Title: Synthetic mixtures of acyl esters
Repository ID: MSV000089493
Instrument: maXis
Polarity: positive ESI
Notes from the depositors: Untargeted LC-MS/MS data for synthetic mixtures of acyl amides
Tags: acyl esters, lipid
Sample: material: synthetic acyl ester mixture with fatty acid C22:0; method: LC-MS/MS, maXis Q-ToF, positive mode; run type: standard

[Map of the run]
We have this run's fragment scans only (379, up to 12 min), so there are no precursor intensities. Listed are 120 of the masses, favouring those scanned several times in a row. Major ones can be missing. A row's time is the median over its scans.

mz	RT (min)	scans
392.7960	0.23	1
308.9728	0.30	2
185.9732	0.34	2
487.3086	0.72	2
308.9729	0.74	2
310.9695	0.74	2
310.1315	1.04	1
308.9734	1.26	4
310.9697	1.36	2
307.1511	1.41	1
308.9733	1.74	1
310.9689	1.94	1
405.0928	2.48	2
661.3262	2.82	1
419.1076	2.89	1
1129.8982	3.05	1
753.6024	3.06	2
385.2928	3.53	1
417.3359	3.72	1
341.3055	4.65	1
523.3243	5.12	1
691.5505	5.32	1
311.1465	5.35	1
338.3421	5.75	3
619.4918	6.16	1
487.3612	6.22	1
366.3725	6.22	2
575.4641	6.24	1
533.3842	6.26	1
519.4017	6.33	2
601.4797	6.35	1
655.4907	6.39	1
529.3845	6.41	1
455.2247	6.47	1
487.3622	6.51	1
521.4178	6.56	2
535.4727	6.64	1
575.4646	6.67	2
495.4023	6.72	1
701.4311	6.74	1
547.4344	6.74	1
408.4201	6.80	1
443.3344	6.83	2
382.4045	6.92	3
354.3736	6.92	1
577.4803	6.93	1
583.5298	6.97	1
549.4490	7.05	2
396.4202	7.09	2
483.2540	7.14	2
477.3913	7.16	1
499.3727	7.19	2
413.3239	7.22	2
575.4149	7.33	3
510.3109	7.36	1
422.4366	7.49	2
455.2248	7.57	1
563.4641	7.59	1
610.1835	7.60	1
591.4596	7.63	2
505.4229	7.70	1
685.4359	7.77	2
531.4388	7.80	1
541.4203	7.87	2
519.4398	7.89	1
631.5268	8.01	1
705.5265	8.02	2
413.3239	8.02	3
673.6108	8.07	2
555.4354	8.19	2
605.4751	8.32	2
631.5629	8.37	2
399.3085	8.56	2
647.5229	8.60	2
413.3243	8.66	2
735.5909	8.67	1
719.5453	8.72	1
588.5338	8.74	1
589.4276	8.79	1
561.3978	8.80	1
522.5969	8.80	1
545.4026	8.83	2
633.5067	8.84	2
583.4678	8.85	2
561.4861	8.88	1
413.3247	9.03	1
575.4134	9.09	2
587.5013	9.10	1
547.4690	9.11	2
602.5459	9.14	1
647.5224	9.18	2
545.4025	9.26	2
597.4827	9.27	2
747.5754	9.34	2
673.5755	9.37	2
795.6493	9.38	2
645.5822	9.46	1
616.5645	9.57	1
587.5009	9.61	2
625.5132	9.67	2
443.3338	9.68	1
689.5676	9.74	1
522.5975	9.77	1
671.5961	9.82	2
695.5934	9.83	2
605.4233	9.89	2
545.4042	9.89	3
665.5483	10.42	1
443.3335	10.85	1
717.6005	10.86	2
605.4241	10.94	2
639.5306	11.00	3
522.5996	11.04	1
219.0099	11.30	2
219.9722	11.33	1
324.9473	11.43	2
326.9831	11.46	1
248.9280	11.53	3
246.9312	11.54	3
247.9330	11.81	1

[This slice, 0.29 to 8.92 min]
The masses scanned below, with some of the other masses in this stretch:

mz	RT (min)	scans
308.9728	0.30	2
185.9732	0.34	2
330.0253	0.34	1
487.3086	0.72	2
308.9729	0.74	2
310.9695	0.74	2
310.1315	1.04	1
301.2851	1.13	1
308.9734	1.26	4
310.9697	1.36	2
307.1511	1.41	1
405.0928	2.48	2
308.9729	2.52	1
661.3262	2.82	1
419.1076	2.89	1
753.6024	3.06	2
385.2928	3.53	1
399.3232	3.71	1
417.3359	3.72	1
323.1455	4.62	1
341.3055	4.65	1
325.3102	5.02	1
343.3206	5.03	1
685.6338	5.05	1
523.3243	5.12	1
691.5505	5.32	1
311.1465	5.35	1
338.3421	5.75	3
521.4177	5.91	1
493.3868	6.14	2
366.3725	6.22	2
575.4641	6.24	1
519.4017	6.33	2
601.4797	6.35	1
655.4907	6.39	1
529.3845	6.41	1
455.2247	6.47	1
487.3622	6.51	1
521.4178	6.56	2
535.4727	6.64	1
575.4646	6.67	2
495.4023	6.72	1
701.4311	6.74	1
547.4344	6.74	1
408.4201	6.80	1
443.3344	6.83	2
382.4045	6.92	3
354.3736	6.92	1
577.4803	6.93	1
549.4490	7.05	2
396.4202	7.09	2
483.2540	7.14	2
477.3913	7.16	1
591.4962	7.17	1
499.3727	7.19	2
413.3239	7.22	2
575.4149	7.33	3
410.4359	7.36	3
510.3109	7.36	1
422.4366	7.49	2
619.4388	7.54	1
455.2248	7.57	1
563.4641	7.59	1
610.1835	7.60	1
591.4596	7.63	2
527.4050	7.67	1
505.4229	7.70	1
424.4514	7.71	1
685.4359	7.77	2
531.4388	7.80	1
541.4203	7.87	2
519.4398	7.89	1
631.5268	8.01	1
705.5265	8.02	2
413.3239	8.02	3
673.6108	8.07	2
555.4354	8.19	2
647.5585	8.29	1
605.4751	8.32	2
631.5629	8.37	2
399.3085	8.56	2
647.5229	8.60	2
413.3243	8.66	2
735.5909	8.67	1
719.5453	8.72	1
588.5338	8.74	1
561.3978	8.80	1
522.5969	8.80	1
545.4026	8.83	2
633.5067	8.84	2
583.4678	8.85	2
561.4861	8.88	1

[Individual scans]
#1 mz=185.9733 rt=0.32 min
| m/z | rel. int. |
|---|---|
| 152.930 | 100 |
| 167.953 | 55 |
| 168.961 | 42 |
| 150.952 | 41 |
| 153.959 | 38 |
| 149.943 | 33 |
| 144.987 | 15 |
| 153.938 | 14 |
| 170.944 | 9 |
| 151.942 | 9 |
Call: Reads as inorganic or metal-containing ion. Estimated probability 0.80.

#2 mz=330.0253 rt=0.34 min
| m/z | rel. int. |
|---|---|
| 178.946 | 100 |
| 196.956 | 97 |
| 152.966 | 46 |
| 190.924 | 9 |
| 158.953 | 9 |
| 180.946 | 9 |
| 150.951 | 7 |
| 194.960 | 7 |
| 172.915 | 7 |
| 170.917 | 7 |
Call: Reads as inorganic or metal-containing ion. Estimated probability 0.80.

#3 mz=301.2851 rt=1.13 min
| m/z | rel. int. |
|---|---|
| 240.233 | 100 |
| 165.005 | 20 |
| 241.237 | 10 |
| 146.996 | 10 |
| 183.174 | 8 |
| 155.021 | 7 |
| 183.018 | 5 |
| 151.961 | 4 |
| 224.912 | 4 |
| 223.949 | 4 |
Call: Tentative composition C17H37N2O2+. The call may need more than this one scan.

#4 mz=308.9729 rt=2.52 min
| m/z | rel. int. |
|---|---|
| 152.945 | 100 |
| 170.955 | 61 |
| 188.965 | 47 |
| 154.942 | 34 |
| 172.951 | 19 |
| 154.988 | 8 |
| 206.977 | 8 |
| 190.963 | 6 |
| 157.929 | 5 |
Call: Reads as inorganic or metal-containing ion. Estimated probability 0.80.

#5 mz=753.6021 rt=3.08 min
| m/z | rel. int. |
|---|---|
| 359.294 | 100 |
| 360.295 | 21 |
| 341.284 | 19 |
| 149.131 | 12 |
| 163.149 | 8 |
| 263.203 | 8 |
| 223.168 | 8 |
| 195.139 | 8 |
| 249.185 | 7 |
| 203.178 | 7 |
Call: Ion formula C48H81O6+; adduct and structure open. Estimated probability 1.00.
Annotated peaks:
- 203.178 C15H23+
- 223.168 C14H23O2+
- 249.185 C16H25O2+
- 341.284 C24H37O+
- 359.294 C24H39O2+

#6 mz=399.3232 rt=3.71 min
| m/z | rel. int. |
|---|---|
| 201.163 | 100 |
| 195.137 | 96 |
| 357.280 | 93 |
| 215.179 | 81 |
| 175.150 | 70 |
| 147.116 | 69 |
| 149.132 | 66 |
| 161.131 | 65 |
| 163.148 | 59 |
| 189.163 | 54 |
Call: Tentative composition C27H43O2+. Estimated probability 0.78. Likely class: Steroids and steroid derivatives.
Possible structures for C27H46O4 [M+H-2H2O]+ (probability):
- CC(C)OC(=O)CCC(C)C1CCC2C3C(O)CC4CC(O)CCC4(C)C3CCC12C (0.08)
- CC(C)OC(=O)CCC(C)C1CCC2C3CC(O)C4CC(O)CCC4(C)C3CCC12C (in silico) (0.06)
- CC(C)OC1CC2CC(O)CCC2(C)C2CCC3(C)C(C(C)CCC(=O)O)CCC3C12 (0.05)
- CC(C)OC1CCC2(C)C(C1)CC(O)C1C2CCC2(C)C(C(C)CCC(=O)O)CCC12 (0.04)
- not listed (0.77)
Annotated peaks:
- 147.116 C11H15+
- 149.132 C11H17+
- 163.148 C12H19+
- 189.163 C14H21+
- 195.137 C12H19O2+
- 201.163 C15H21+ (loss of C12H22O2)
- 215.179 C16H23+ (loss of C11H20O2)

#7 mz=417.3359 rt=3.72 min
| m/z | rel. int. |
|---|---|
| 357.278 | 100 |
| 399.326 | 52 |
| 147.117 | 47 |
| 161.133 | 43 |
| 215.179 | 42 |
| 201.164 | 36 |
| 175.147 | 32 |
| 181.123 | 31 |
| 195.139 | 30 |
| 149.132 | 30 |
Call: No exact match. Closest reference: a known compound, CC(CCC(=O)O)C1CCC2C3CCC4C(O)C(O)CCC4(C)C3CCC12C ([M+H-H2O]+ 375.2894), shifted by +42.0470 (+C3H6). Ion formula C27H45O3+. The link is tentative.
Annotated peaks:
- 147.117 C11H15+
- 149.132 C11H17+
- 161.133 C12H17+
- 175.147 C13H19+
- 181.123 C11H17O2+
- 201.164 C15H21+
- 215.179 C16H23+
- 357.278 C24H37O2+ (loss of C3H8O)
- 399.326 C27H43O2+ (loss of H2O)

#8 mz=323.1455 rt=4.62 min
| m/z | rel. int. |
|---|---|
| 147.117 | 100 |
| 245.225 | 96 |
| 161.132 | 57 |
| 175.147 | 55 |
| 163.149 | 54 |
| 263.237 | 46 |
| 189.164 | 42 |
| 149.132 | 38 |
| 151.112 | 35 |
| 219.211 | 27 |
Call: Fragments with one fitting formula: 161.132 C12H17+, 149.132 C11H17+, 147.117 C11H15+. Formula: undetermined. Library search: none.

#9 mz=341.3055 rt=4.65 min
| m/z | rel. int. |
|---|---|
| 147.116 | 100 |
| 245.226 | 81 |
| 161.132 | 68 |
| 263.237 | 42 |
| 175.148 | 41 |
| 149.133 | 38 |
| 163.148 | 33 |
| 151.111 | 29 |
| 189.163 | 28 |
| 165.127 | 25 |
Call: C21H41O3+; most likely C21H40O3 as [M+H]+. No structure assigned. Estimated probability 1.00. Likely class: Fatty Acyls.
Possible structures for C21H40O3 [M+H]+ (probability):
- 12-propan-2-yloxyoctadec-9-enoic acid, CCCCCCC(CC=CCCCCCCCC(=O)O)OC(C)C (0.10)
- not listed (0.90)
Annotated peaks:
- 147.116 C11H15+
- 149.133 C11H17+
- 151.111 C10H15O+
- 161.132 C12H17+
- 163.148 C12H19+
- 165.127 C11H17O+
- 175.148 C13H19+
- 245.226 C18H29+
- 263.237 C18H31O+

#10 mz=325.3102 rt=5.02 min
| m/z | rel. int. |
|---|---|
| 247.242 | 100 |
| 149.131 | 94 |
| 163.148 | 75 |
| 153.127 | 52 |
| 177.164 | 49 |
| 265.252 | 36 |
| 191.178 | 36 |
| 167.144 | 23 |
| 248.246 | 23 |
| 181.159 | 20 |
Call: C21H41O2+; most likely C21H40O2 as [M+H]+. No structure assigned. Estimated probability 0.91. Likely class: Fatty Acyls.
Annotated peaks:
- 149.131 C11H17+
- 153.127 C10H17O+ (loss of C11H24O)
- 163.148 C12H19+
- 167.144 C11H19O+ (loss of C10H22O)
- 177.164 C13H21+
- 181.159 C12H21O+ (loss of C9H20O)
- 247.242 C18H31+
- 265.252 C18H33O+ (loss of C3H8O)

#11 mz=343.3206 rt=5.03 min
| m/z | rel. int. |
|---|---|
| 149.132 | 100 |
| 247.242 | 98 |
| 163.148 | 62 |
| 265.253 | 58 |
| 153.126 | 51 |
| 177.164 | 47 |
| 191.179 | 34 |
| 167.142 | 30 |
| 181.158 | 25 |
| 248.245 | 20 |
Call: C21H43O3+; most likely C21H42O3 as [M+H]+. No structure assigned. Estimated probability 0.99.
Annotated peaks:
- 149.132 C11H17+
- 153.126 C10H17O+
- 163.148 C12H19+
- 167.142 C11H19O+
- 177.164 C13H21+
- 181.158 C12H21O+
- 247.242 C18H31+
- 265.253 C18H33O+

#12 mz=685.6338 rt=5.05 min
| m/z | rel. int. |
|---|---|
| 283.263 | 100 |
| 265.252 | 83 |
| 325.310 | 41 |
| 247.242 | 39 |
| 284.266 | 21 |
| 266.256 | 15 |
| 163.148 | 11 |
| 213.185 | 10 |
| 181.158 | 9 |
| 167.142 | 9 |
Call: Comes out with scan 11, and the two masses fit one molecule, C21H42O3, as [M+H]+ there and [2M+H]+ here. So this ion is probably C42H85O6+.
Annotated peaks:
- 163.148 C12H19+
- 167.142 C11H19O+
- 181.158 C12H21O+
- 213.185 C13H25O2+
- 247.242 C18H31+
- 265.252 C18H33O+
- 283.263 C18H35O2+
- 325.310 C21H41O2+

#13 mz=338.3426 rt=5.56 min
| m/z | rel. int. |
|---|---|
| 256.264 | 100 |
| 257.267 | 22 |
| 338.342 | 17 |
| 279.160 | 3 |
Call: Ion formula C22H44NO+; adduct and structure open. Estimated probability 0.98.
Possible structures for C22H43NO [M+H]+ (probability):
- N-cyclohexylhexadecanamide, CCCCCCCCCCCCCCCC(=O)NC1CCCCC1 (0.35)
- not listed (0.65)
Annotated peaks:
- 256.264 C16H34NO+ (loss of C6H10)
- 338.342 precursor

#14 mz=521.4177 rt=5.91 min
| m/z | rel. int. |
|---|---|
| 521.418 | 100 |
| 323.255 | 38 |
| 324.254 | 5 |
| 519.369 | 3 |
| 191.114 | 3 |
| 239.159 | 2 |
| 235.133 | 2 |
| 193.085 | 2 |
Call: Tentative composition C32H57O5+. A better scan would help confirm this.

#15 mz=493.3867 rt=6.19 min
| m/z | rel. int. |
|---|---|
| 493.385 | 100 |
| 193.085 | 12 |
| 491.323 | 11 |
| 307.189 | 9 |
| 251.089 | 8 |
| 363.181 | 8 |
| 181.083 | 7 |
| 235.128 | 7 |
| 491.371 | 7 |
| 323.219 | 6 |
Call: Tentative composition C28H54NaO5+. This ion alone may not settle the call.

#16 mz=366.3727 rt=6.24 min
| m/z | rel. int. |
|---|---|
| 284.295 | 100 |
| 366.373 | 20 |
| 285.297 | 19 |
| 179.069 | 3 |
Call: Ion formula C24H48NO+; adduct and structure open. Estimated probability 0.99.
Possible structures for C24H47NO [M+H]+ (probability):
- N-cyclohexyloctadecanamide, CCCCCCCCCCCCCCCCCC(=O)NC1CCCCC1 (0.23)
- N-(3-ethylcyclobutyl)octadecanamide, CCCCCCCCCCCCCCCCCC(=O)NC1CC(CC)C1 (0.05)
- not listed (0.72)
Annotated peaks:
- 284.295 C18H38NO+ (loss of C6H10)
- 366.373 precursor

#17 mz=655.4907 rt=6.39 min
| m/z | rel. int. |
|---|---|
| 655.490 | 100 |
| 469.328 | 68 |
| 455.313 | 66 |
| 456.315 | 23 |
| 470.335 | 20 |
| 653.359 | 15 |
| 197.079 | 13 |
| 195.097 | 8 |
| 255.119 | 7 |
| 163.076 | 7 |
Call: Tentative composition C39H68NaO6+. This ion alone may not settle the call. Estimated probability 0.65.
Annotated peaks:
- 163.076 C10H11O2+
- 197.079 C8H14NaO4+
- 255.119 C11H20NaO5+
- 455.313 C27H44NaO4+
- 469.328 C28H46NaO4+ (loss of C11H22O2)
- 655.490 precursor

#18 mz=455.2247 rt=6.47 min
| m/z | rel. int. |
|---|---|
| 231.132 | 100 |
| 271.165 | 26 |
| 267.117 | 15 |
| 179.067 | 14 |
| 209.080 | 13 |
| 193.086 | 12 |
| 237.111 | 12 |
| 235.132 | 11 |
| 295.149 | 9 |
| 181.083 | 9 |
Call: Formula: undetermined. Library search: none.

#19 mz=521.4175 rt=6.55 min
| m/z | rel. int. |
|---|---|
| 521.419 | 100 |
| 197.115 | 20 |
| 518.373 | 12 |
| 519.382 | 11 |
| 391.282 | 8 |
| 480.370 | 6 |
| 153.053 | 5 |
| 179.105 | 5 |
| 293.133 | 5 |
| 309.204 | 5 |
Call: Tentative composition C30H58NaO5+. This ion alone may not settle the call. Estimated probability 0.84.
Annotated peaks:
- 153.053 C8H9O3+
- 179.105 C11H15O2+
- 197.115 C9H18NaO3+
- 309.204 C16H30NaO4+
- 391.282 C22H40NaO4+ (loss of C8H18O)
- 521.419 precursor

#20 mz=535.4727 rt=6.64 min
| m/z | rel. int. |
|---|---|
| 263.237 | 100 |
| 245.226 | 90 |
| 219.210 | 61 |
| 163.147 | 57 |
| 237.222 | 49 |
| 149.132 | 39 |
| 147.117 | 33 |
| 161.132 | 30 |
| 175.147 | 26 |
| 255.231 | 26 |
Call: Ion formula C34H63O4+; adduct and structure open. Estimated probability 1.00. Likely class: Fatty Acyls.
Annotated peaks:
- 147.117 C11H15+
- 149.132 C11H17+
- 161.132 C12H17+
- 163.147 C12H19+
- 175.147 C13H19+
- 219.210 C16H27+
- 237.222 C16H29O+
- 245.226 C18H29+
- 255.231 C16H31O2+
- 263.237 C18H31O+

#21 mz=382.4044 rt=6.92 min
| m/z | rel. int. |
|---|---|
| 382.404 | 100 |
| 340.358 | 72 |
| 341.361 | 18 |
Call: Ion formula C25H52NO+; adduct and structure open. Estimated probability 1.00.
Annotated peaks:
- 340.358 C22H46NO+ (loss of C3H6)
- 382.404 precursor

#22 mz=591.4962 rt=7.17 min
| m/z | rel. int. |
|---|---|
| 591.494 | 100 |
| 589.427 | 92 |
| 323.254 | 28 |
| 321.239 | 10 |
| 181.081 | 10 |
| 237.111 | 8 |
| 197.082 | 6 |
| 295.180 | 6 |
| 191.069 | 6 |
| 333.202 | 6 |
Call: Tentative composition C37H67O5+. A better scan would help confirm this.

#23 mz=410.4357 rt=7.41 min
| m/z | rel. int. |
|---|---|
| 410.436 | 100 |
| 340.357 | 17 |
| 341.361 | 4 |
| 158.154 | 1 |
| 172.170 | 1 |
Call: C27H56NO+; most likely C27H55NO as [M+H]+. No structure assigned. Estimated probability 0.89.
Possible structures for C27H55NO [M+H]+ (probability):
- N-[(2R)-2-methylbutyl]docosanamide, CCCCCCCCCCCCCCCCCCCCCC(=O)NCC(C)CC (0.14)
- N-pentyldocosanamide, CCCCCCCCCCCCCCCCCCCCCC(=O)NCCCCC (0.08)
- CCCCCCCCCCCCCCCCCCCCCC(=O)NCCC(C)C (in silico) (0.04)
- not listed (0.74)
Annotated peaks:
- 158.154 C9H20NO+
- 340.357 C22H46NO+ (loss of C5H10)
- 410.436 precursor

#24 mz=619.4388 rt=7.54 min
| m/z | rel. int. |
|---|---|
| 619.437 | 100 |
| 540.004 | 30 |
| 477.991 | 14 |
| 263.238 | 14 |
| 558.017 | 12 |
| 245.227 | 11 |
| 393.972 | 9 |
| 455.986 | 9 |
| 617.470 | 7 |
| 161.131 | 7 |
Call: Formula: undetermined. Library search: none.

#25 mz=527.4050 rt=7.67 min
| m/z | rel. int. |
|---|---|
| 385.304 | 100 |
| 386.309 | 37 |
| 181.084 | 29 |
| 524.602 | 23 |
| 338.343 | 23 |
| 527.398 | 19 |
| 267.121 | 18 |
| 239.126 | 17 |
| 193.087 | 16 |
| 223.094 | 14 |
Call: Tentative composition C29H55N2O6+. A better scan would help confirm this.

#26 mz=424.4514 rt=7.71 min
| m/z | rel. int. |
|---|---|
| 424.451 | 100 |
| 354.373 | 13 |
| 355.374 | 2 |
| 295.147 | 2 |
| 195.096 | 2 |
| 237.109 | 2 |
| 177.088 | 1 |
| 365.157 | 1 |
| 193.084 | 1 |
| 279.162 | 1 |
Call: Tentative composition C28H58NO+. Estimated probability 0.74.
Possible structures for C28H57NO [M+H]+ (probability):
- N-pentyltricosanamide, CCCCCCCCCCCCCCCCCCCCCCC(=O)NCCCCC (0.13)
- not listed (0.87)
Annotated peaks:
- 354.373 C23H48NO+ (loss of C5H10)
- 424.451 precursor

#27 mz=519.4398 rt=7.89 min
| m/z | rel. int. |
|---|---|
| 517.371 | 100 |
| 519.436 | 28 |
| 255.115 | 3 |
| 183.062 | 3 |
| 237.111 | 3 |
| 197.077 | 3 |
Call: Tentative composition C31H60NaO4+. This ion alone may not settle the call. Much of the strong signal is not assigned to this ion.

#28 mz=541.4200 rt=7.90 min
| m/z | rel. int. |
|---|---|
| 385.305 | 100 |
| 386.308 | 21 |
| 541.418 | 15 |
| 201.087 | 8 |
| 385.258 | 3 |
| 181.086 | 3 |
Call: Candidate ion formulas, none certain: C30H57N2O6+ 0.27. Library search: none.

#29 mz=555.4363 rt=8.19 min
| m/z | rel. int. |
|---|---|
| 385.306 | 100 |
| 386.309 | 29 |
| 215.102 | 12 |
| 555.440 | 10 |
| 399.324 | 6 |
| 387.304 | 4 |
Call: Formula only (level 4): ion C30H54F3N6+; adduct uncertain.
Annotated peaks:
- 385.306 C24H40F3+ (loss of C6H14N6)
- 399.324 C25H42F3+ (loss of C5H12N6)
- 555.440 precursor

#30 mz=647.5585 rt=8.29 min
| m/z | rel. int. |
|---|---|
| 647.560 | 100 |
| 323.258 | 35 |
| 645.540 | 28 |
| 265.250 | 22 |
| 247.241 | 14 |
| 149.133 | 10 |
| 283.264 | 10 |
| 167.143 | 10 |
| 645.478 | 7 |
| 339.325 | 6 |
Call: Fragments with one fitting formula: 167.143 C11H19O+, 149.133 C11H17+. Candidate ion formulas, none certain: C39H76NaO5+ 0.17. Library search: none.

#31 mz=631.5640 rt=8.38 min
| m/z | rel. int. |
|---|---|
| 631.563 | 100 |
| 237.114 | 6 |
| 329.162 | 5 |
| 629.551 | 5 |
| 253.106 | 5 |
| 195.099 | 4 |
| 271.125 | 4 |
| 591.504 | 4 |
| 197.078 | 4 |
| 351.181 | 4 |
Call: Tentative composition C39H76NaO4+. This ion alone may not settle the call.

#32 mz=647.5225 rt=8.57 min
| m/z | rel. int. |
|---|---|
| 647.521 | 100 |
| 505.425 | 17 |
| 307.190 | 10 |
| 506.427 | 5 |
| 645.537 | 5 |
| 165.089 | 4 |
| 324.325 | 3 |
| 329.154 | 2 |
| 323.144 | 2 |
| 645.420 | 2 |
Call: Tentative composition C38H72NaO6+.
Annotated peaks:
- 165.089 C8H14NaO2+
- 307.190 C18H27O4+
- 323.144 C15H24NaO6+
- 505.425 C32H57O4+
- 647.521 precursor

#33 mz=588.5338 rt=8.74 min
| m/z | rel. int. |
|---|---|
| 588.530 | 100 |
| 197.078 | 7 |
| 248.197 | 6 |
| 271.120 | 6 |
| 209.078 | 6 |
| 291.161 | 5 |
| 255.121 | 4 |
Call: Ion formula C36H71NNaO3+; adduct and structure open. This ion alone may not settle the call.

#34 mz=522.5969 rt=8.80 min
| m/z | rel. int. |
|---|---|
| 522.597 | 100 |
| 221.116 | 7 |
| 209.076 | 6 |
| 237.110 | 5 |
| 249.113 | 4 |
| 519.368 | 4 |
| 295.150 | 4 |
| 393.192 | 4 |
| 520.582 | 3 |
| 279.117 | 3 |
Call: Tentative composition C36H76N+.

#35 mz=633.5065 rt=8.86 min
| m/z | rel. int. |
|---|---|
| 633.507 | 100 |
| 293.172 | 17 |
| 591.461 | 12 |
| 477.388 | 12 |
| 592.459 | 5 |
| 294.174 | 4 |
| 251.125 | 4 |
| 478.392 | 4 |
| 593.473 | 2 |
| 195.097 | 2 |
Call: Tentative composition C37H70NaO6+. A better scan would help confirm this. Estimated probability 0.84.
Annotated peaks:
- 251.125 C12H20NaO4+
- 293.172 C15H26NaO4+
- 477.388 C28H54NaO4+ (loss of C9H16O2)
- 593.473 C34H66NaO6+ (loss of C3H4)
- 633.507 precursor

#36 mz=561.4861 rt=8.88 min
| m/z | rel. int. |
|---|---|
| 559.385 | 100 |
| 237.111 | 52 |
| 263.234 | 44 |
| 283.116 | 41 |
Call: Tentative composition C34H66NaO4+. A better scan would help confirm this.

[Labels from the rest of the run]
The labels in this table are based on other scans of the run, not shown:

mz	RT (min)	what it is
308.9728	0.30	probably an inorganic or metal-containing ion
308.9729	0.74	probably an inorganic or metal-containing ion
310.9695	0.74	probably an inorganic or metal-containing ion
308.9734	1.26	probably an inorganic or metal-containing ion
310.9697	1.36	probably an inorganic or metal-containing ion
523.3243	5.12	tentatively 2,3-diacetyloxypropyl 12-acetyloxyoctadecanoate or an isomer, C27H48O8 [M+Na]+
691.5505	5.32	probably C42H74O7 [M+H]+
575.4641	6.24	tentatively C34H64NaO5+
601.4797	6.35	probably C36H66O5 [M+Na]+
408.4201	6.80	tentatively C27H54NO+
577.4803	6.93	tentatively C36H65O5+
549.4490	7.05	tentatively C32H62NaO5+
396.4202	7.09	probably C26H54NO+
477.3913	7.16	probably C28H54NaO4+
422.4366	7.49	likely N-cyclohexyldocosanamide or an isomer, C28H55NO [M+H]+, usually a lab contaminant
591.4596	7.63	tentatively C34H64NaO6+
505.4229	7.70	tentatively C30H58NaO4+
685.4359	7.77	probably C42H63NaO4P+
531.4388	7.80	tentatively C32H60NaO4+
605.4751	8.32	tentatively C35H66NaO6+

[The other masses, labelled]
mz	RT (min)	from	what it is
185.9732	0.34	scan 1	probably an inorganic or metal-containing ion
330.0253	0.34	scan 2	probably an inorganic or metal-containing ion
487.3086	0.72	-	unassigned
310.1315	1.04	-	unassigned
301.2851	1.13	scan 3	tentatively C17H37N2O2+
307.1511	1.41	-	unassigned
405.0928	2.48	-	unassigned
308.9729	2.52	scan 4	probably an inorganic or metal-containing ion
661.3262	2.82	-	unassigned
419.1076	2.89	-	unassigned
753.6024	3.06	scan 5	C48H81O6+
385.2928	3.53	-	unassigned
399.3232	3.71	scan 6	tentatively C27H43O2+
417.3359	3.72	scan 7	C27H45O3+
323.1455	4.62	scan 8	unassigned
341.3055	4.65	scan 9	probably C21H40O3 [M+H]+
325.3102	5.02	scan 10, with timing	probably [M+H-H2O]+ of the molecule that gives 343.3206 (C21H42O3)
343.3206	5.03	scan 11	probably C21H42O3 [M+H]+
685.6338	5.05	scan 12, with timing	probably [2M+H]+ of the molecule that gives 343.3206 (C21H42O3)
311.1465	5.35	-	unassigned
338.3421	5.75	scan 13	C22H44NO+
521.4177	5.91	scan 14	tentatively C32H57O5+
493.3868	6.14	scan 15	tentatively C28H54NaO5+
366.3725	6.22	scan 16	C24H48NO+
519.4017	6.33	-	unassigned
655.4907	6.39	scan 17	tentatively C39H68NaO6+
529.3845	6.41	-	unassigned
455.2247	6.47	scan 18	unassigned
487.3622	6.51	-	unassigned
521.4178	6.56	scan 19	tentatively C30H58NaO5+
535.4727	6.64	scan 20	C34H63O4+
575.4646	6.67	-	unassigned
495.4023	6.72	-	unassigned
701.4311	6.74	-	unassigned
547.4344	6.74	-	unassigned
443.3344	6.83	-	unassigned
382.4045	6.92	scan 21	C25H52NO+
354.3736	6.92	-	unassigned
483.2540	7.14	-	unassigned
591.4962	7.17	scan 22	tentatively C37H67O5+
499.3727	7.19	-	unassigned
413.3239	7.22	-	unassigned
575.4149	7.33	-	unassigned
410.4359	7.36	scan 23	probably C27H55NO [M+H]+
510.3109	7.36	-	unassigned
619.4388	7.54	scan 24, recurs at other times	unassigned (perhaps background, or a peak's tail)
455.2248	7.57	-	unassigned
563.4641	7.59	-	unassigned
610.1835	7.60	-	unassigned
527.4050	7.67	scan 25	tentatively C29H55N2O6+
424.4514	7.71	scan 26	tentatively C28H58NO+
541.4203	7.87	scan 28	unassigned
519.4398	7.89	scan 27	tentatively C31H60NaO4+ (the spectrum may be mixed)
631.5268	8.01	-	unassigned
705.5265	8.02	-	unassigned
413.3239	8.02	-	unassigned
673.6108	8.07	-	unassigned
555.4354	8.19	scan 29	C30H54F3N6+
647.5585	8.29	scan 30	unassigned
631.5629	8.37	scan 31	tentatively C39H76NaO4+
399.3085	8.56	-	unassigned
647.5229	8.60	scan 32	tentatively C38H72NaO6+
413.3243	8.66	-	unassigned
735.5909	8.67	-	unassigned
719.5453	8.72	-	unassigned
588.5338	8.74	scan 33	probably C36H71NNaO3+
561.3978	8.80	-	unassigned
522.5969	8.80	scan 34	tentatively C36H76N+
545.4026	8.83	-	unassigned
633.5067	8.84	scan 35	tentatively C37H70NaO6+
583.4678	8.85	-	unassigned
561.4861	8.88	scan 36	tentatively C34H66NaO4+

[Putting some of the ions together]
- At 5.03 min, 3 masses probably come from one molecule, C21H42O3: 343.3206 [M+H]+, 325.3102 [M+H-H2O]+ and 685.6338 [2M+H]+.